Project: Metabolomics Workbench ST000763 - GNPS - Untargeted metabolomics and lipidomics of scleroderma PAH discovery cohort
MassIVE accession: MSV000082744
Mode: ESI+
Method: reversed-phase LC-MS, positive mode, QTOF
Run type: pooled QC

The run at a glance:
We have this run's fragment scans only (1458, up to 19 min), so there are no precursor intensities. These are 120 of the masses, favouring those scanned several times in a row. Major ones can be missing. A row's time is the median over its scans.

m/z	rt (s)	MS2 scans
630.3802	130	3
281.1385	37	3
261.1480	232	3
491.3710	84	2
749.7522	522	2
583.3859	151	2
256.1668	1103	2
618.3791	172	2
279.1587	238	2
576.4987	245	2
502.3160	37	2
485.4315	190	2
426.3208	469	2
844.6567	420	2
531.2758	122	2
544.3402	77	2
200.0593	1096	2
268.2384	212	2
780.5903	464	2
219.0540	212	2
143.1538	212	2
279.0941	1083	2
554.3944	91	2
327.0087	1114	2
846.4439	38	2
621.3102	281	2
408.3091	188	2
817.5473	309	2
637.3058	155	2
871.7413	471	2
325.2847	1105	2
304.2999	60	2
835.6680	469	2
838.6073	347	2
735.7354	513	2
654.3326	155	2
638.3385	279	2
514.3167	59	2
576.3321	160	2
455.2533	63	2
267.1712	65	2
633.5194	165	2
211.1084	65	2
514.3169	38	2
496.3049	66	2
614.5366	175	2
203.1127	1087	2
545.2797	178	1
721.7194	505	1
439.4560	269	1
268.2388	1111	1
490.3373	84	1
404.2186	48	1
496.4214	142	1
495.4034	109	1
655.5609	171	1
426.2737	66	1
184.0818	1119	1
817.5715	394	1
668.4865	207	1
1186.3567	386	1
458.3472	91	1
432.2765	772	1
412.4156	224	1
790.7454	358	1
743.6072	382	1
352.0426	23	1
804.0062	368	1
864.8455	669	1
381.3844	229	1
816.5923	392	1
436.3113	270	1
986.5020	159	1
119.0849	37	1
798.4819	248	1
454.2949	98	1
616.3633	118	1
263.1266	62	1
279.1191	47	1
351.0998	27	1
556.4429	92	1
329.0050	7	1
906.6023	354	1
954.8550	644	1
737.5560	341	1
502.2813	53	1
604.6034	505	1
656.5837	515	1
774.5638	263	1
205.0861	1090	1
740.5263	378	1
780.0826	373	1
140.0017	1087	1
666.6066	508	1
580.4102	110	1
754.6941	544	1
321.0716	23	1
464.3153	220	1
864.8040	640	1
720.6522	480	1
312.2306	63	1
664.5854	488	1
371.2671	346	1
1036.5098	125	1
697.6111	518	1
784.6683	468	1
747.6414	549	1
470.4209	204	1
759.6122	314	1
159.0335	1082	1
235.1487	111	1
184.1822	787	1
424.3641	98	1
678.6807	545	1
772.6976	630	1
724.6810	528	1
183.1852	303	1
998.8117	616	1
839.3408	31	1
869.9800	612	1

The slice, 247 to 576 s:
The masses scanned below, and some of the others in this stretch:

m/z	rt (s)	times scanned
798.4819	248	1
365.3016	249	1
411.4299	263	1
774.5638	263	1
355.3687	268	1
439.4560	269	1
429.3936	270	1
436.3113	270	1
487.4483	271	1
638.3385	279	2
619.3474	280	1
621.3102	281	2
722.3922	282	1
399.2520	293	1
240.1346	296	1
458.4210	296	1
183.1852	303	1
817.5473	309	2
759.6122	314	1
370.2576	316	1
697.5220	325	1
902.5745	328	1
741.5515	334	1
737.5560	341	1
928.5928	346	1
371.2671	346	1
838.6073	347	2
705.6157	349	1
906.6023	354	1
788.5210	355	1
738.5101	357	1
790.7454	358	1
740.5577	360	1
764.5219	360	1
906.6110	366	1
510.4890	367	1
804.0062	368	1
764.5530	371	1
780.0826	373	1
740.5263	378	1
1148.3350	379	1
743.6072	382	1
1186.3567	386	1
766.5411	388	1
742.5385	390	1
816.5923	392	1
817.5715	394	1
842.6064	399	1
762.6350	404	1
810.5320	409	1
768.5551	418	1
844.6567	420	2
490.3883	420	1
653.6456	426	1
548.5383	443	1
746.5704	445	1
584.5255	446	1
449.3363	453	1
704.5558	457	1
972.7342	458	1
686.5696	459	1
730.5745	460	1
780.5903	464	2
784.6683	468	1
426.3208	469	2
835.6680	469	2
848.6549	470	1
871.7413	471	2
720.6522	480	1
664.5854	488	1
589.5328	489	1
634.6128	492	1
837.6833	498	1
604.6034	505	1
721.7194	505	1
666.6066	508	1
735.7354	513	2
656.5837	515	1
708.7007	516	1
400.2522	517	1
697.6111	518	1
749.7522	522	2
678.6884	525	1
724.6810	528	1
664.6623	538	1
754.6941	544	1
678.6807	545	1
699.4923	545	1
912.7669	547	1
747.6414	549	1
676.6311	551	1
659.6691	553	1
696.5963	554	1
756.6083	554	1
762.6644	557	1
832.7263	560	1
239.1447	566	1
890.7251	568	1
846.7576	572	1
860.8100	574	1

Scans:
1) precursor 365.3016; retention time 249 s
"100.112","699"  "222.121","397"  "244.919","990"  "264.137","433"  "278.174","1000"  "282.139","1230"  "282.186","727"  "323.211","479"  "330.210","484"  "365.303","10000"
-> Small ions: 100.112 C6H14N+.

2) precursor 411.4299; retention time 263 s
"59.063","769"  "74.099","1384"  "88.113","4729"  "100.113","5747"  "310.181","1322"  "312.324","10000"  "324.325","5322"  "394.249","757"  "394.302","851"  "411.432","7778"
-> Ion formula C26H55N2O+; adduct and structure open. (p = 0.94).
Peak formulas, by exact mass:
- 411.432 C26H55N2O+ precursor
- 324.325 C21H42NO+
- 312.324 C20H42NO+
- 100.113 C6H14N+
- 88.113 C5H14N+

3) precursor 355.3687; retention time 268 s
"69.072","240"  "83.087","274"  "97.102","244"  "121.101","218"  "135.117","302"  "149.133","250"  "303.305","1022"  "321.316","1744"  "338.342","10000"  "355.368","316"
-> Ion formula probably C22H47N2O+. (p = 0.81).
Peak formulas, by exact mass:
- 355.368 C22H47N2O+ precursor
- 338.342 C22H44NO+

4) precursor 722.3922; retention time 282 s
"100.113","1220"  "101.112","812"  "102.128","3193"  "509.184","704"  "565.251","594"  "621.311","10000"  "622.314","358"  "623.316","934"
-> Small ions: 102.128 C6H16N+, 100.113 C6H14N+.

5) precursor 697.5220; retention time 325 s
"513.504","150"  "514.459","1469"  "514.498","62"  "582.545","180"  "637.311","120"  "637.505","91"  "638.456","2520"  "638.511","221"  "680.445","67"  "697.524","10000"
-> Probably SM 32:1;O2, C37H75N2O6P, as [M+Na]+. (p = 0.80).
Peak formulas, by exact mass:
- 697.524 C37H75N2NaO6P+ precursor
- 638.456 C34H66NNaO6P+

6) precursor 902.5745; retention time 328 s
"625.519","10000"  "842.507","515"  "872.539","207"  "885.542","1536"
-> [M+NH4]+ of PI 38:5, C47H81O13P (rule-based lipid annotation).

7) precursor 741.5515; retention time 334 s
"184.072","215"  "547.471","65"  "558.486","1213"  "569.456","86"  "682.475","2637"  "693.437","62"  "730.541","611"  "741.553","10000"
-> Ion C39H79N2NaO7P+, likely [M+Na]+ of C39H79N2O7P; structure open. (p = 0.96). Likely class: Sphingolipids.
Peak formulas, by exact mass:
- 741.553 C39H79N2NaO7P+ precursor
- 682.475 C36H70NNaO7P+

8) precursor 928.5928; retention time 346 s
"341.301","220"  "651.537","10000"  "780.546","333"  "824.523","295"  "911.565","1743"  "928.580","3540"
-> PI 40:6, C49H83O13P, [M+NH4]+; phosphatidylinositol by its class-specific fragments.
Peak formulas, by exact mass:
- 911.565 C49H84O13P+

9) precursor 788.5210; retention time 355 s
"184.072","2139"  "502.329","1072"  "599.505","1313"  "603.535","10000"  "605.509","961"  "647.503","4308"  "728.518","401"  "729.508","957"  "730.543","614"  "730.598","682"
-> Ion formula C45H75NO8P+; adduct and structure open. (p = 0.90). Likely class: Glycerophospholipids.
Peak formulas, by exact mass:
- 647.503 C43H67O4+
- 605.509 C38H70O3P+
- 603.535 C39H71O4+
- 599.505 C39H67O4+
- 502.329 C26H49NO6P+
- 184.072 C5H15NO4P+

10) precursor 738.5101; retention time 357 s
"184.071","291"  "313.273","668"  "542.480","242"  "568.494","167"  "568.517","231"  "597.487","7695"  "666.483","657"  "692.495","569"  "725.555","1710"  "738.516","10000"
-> Lipid: PE 36:5 (C41H72NO8P, [M+H]+).
Peak formulas, by exact mass:
- 738.516 C41H73NO8P+ precursor
- 666.483 C38H69NO6P+
- 313.273 C19H37O3+

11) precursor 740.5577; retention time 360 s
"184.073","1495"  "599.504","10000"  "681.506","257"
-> Ion formula C42H79NO7P+; adduct and structure open. (p = 0.91).
Peak formulas, by exact mass:
- 599.504 C39H67O4+
- 184.073 C5H15NO4P+

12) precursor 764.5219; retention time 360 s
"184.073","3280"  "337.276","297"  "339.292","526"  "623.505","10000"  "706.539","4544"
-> Ion formula C43H75NO8P+; adduct and structure open. (p = 0.99). Likely class: Glycerophospholipids.
Peak formulas, by exact mass:
- 623.505 C41H67O4+
- 339.292 C21H39O3+
- 184.073 C5H15NO4P+

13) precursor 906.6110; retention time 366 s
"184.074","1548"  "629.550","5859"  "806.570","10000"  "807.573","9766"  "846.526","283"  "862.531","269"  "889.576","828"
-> Ion formula C47H89NO13P+; adduct and structure open. (p = 0.96). Likely class: Glycerophospholipids.
Peak formulas, by exact mass:
- 889.576 C47H86O13P+
- 807.573 C43H84O11P+
- 629.550 C41H73O4+
- 184.074 C5H15NO4P+

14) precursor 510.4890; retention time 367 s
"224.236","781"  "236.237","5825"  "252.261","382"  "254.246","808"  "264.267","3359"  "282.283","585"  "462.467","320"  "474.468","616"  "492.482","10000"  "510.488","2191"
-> Cer 32:1;O2, C32H63NO3, [M+H]+; ceramide by its class-specific fragments. Sum composition; the individual chains are not resolved.
Peak formulas, by exact mass:
- 510.488 C32H64NO3+ precursor
- 474.468 C32H60NO+
- 264.267 C18H34N+
- 254.246 C16H32NO+
- 236.237 C16H30N+

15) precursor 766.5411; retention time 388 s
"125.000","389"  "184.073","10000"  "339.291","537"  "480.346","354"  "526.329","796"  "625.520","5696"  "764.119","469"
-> Ion formula C43H77NO8P+; adduct and structure open. (p = 1.00). Likely class: Glycerophospholipids.
Peak formulas, by exact mass:
- 625.520 C41H69O4+
- 526.329 C28H49NO6P+
- 339.291 C21H39O3+
- 184.073 C5H15NO4P+

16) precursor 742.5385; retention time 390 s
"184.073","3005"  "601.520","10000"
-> Ion formula C41H77NO8P+; adduct and structure open. (p = 0.98). Likely class: Glycerophospholipids.
Peak formulas, by exact mass:
- 601.520 C39H69O4+
- 184.073 C5H15NO4P+

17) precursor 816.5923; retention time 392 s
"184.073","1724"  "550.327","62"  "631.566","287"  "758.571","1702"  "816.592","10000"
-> Ion C48H83NO7P+, likely [M+H]+ of C48H82NO7P; structure open. (p = 0.95). Likely class: Glycerophospholipids.
Peak formulas, by exact mass:
- 816.592 C48H83NO7P+ precursor
- 631.566 C41H75O4+
- 184.073 C5H15NO4P+

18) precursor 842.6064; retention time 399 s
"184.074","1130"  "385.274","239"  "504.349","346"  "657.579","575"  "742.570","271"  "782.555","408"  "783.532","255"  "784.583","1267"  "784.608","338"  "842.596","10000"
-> Tentatively the lipid PC O-40:6 (C48H86NO7P, [M+Na]+). This ion alone may not settle the call. (p = 0.62).
Peak formulas, by exact mass:
- 842.596 C48H86NNaO7P+ precursor
- 783.532 C45H77NaO7P+

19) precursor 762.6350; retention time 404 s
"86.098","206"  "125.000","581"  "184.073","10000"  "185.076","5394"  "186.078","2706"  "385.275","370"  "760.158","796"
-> Lipid: PC O-35:0 (C43H88NO7P, [M+H]+).
Peak formulas, by exact mass:
- 184.073 C5H15NO4P+
- 125.000 C2H6O4P+

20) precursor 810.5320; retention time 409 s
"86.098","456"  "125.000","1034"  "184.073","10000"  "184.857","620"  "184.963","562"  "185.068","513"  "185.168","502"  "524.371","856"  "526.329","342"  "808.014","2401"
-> Ion formula C44H77NO10P+; adduct and structure open. (p = 0.99). Likely class: Glycerophospholipids.
Ranked candidates:
- CCCCCC=CCC1C=CC(=O)C1=CC1OC1CCCC(=O)OC(COC(=O)CCCCCCCCCCCCCCC)COP(=O)(O)OCC[N+](C)(C)C as [M]+ 9%
- CCC=CCC=CC=CC(O)CCCCCCCC(=O)OCC(COP(=O)(O)OCC[N+](C)(C)C)OC(=O)CCCCCCCCc1oc(CCC)c(C)c1C as [M+H]+ 5%
- CCC=CCC=CC=CC(O)CCCCCCCC(=O)OC(COC(=O)CCCCCCCCc1oc(CCC)c(C)c1C)COP(=O)(O)OCC[N+](C)(C)C as [M+H]+ 4%
- CCC=CCC(O)C=CC=CCCCCCCCC(=O)OCC(COP(=O)(O)OCC[N+](C)(C)C)OC(=O)CCCCCCCCc1oc(CCC)c(C)c1C as [M+H]+ 3%
- none of these 79%
Peak formulas, by exact mass:
- 184.073 C5H15NO4P+
- 125.000 C2H6O4P+

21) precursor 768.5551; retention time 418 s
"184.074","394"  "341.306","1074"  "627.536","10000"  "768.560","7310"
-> Ion formula C43H79NO8P+; adduct and structure open. (p = 0.99). Likely class: Glycerophospholipids.
Peak formulas, by exact mass:
- 768.560 C43H79NO8P+ precursor
- 627.536 C41H71O4+
- 341.306 C21H41O3+

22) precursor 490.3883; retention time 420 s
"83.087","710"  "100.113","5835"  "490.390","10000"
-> Ion formula C30H52NO4+; adduct and structure open. (p = 0.99). Likely class: Steroids and steroid derivatives.
Peak formulas, by exact mass:
- 490.390 C30H52NO4+ precursor
- 100.113 C6H14N+
- 83.087 C6H11+

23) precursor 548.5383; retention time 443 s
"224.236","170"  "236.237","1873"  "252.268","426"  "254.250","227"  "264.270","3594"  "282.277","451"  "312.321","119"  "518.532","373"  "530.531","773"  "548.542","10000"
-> Cer 36:1;O2, C36H71NO3, [M+H-H2O]+; ceramide by its class-specific fragments. Sum composition; the individual chains are not resolved.
Peak formulas, by exact mass:
- 548.542 C36H70NO2+ precursor
- 530.531 C36H68NO+
- 518.532 C35H68NO+
- 264.270 C18H34N+
- 254.250 C16H32NO+
- 252.268 C17H34N+
- 236.237 C16H30N+
- 224.236 C15H30N+

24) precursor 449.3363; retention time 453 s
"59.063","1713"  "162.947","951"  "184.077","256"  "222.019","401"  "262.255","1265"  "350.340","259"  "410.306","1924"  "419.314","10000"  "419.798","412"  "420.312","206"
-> Formula candidates: C26H45N2O4+ 0.08.

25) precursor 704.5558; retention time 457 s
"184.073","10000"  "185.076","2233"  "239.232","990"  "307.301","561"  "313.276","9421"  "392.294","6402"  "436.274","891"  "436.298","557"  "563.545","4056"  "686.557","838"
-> [M+H]+ of PE O-34:1, C39H78NO7P. (p = 0.92).
Peak formulas, by exact mass:
- 563.545 C37H71O3+
- 392.294 C20H43NO4P+
- 313.276 C19H37O3+
- 307.301 C21H39O+
- 184.073 C5H15NO4P+

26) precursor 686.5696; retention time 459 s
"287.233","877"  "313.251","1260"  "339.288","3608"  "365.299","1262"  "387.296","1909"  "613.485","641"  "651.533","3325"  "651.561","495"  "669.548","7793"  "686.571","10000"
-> Ion formula C43H76NO5+; adduct and structure open. (p = 1.00). Likely class: Glycerolipids.
Peak formulas, by exact mass:
- 686.571 C43H76NO5+ precursor
- 669.548 C43H73O5+
- 651.533 C43H71O4+
- 613.485 C39H65O5+
- 339.288 C21H39O3+
- 313.251 C22H33O+

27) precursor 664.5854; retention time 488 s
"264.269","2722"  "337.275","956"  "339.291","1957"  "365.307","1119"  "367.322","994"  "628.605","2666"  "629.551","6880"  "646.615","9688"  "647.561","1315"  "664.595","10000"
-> Level 4: C41H78NO5+.
Peak formulas, by exact mass:
- 664.595 C41H78NO5+ precursor
- 647.561 C41H75O5+
- 629.551 C41H73O4+
- 367.322 C23H43O3+
- 365.307 C23H41O3+
- 339.291 C21H39O3+
- 337.275 C21H37O3+
- 264.269 C18H34N+

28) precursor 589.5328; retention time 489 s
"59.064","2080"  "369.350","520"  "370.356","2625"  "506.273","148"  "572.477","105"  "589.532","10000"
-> Ion formula C37H69N2O3+; adduct and structure open. This ion alone may not settle the call. (p = 0.95)

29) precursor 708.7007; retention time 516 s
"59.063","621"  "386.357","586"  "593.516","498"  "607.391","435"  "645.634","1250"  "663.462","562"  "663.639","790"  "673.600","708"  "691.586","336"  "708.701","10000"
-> Losses from the precursor: C2H7N to 663.639.

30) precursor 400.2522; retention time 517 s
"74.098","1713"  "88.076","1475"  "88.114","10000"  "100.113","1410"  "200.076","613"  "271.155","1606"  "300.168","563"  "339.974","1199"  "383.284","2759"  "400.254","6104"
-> Small ions: 100.113 C6H14N+, 88.076 C4H10NO+, 74.098 C4H12N+.

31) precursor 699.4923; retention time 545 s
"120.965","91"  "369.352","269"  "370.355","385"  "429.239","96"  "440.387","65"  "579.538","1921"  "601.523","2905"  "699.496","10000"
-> Ion formula C37H73NaO8P+; adduct and structure open.

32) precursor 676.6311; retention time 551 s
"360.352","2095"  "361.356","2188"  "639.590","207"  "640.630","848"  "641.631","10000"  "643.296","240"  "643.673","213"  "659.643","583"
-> Reads as inorganic or metal-containing ion. (p = 0.80)

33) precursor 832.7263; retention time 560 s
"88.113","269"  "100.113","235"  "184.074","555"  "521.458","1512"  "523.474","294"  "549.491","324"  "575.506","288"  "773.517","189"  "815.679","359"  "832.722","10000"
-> Small ions: 100.113 C6H14N+, 88.113 C5H14N+.

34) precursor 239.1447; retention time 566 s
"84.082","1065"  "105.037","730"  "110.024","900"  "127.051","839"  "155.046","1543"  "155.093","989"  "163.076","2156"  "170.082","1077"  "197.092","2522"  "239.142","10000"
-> No confident match or formula.

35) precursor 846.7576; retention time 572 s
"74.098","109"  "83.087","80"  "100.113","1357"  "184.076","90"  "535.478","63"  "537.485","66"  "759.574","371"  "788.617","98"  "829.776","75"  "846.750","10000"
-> Small ions: 100.113 C6H14N+, 83.087 C6H11+.

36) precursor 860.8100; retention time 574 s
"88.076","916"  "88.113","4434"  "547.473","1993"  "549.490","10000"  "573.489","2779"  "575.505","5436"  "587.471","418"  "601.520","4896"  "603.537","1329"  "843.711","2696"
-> Small ions: 88.113 C5H14N+, 88.076 C4H10NO+.

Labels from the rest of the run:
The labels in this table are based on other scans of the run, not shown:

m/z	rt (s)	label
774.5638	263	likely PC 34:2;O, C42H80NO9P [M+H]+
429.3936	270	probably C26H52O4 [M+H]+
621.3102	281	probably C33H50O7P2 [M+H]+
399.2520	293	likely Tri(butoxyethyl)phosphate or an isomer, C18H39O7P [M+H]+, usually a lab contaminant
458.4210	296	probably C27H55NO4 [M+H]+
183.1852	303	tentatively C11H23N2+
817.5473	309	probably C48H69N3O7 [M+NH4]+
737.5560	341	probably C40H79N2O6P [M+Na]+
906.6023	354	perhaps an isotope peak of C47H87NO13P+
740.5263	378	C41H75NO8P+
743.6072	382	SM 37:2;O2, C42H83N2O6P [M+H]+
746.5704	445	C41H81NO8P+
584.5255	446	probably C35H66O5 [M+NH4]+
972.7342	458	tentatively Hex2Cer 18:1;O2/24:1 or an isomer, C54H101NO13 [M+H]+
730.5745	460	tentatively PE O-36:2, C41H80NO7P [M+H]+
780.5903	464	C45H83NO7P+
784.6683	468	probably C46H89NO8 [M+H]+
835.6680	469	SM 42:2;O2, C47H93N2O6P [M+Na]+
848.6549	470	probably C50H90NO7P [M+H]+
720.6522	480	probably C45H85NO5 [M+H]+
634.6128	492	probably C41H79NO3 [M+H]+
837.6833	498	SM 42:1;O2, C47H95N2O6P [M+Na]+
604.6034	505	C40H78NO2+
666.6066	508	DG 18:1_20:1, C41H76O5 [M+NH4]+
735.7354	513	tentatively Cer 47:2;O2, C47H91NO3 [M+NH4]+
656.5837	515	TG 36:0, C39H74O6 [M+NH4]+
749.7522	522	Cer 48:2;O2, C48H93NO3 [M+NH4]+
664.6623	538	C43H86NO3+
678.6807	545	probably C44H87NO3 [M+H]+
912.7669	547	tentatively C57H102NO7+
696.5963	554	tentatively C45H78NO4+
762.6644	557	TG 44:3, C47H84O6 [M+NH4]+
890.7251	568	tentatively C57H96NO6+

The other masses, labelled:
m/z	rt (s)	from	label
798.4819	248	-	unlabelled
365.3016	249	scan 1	unlabelled
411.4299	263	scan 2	C26H55N2O+
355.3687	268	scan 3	tentatively C22H47N2O+
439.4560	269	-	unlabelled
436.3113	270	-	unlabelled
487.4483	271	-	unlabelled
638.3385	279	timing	probably [M+NH4]+ of the molecule that gives 621.3102 (C33H50O7P2)
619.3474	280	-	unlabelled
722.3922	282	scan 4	unlabelled
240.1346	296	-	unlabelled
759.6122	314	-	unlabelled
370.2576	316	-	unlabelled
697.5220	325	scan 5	likely SM 32:1;O2, C37H75N2O6P [M+Na]+
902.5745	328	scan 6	PI 38:5, C47H81O13P [M+NH4]+
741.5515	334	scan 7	probably C39H79N2O7P [M+Na]+
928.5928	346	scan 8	PI 40:6, C49H83O13P [M+NH4]+
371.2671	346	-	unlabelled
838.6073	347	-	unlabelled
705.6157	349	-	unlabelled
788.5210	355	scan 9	C45H75NO8P+
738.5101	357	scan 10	PE 36:5, C41H72NO8P [M+H]+
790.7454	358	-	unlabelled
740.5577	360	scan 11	C42H79NO7P+
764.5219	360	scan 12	C43H75NO8P+
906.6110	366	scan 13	C47H89NO13P+
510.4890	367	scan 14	Cer 32:1;O2, C32H63NO3 [M+H]+
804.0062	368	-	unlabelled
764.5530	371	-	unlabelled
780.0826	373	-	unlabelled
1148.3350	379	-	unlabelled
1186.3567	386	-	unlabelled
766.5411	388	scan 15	C43H77NO8P+
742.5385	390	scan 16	C41H77NO8P+
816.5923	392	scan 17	probably C48H82NO7P [M+H]+
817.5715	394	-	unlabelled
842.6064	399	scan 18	tentatively PC O-40:6, C48H86NO7P [M+Na]+
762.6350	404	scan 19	PC O-35:0, C43H88NO7P [M+H]+
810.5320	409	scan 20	C44H77NO10P+
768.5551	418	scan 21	C43H79NO8P+
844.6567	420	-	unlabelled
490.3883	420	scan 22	C30H52NO4+
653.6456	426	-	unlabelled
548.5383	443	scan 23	Cer 36:1;O2, C36H71NO3 [M+H-H2O]+
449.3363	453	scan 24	unlabelled
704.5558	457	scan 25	PE O-34:1, C39H78NO7P [M+H]+
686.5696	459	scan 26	C43H76NO5+
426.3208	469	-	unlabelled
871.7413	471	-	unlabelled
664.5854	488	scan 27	C41H78NO5+
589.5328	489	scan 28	probably C37H69N2O3+
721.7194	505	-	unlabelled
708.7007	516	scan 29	unlabelled
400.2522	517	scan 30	unlabelled
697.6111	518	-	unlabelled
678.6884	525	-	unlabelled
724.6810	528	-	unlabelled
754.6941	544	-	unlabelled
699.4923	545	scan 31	probably C37H73NaO8P+
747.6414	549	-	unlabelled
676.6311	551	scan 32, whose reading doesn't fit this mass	unlabelled
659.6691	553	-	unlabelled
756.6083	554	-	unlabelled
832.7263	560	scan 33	unlabelled
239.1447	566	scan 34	unlabelled
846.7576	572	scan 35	unlabelled
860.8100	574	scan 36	unlabelled

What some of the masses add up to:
- At 281 s, 2 masses probably come from one molecule, C33H50O7P2: 621.3102 [M+H]+ and 638.3385 [M+NH4]+.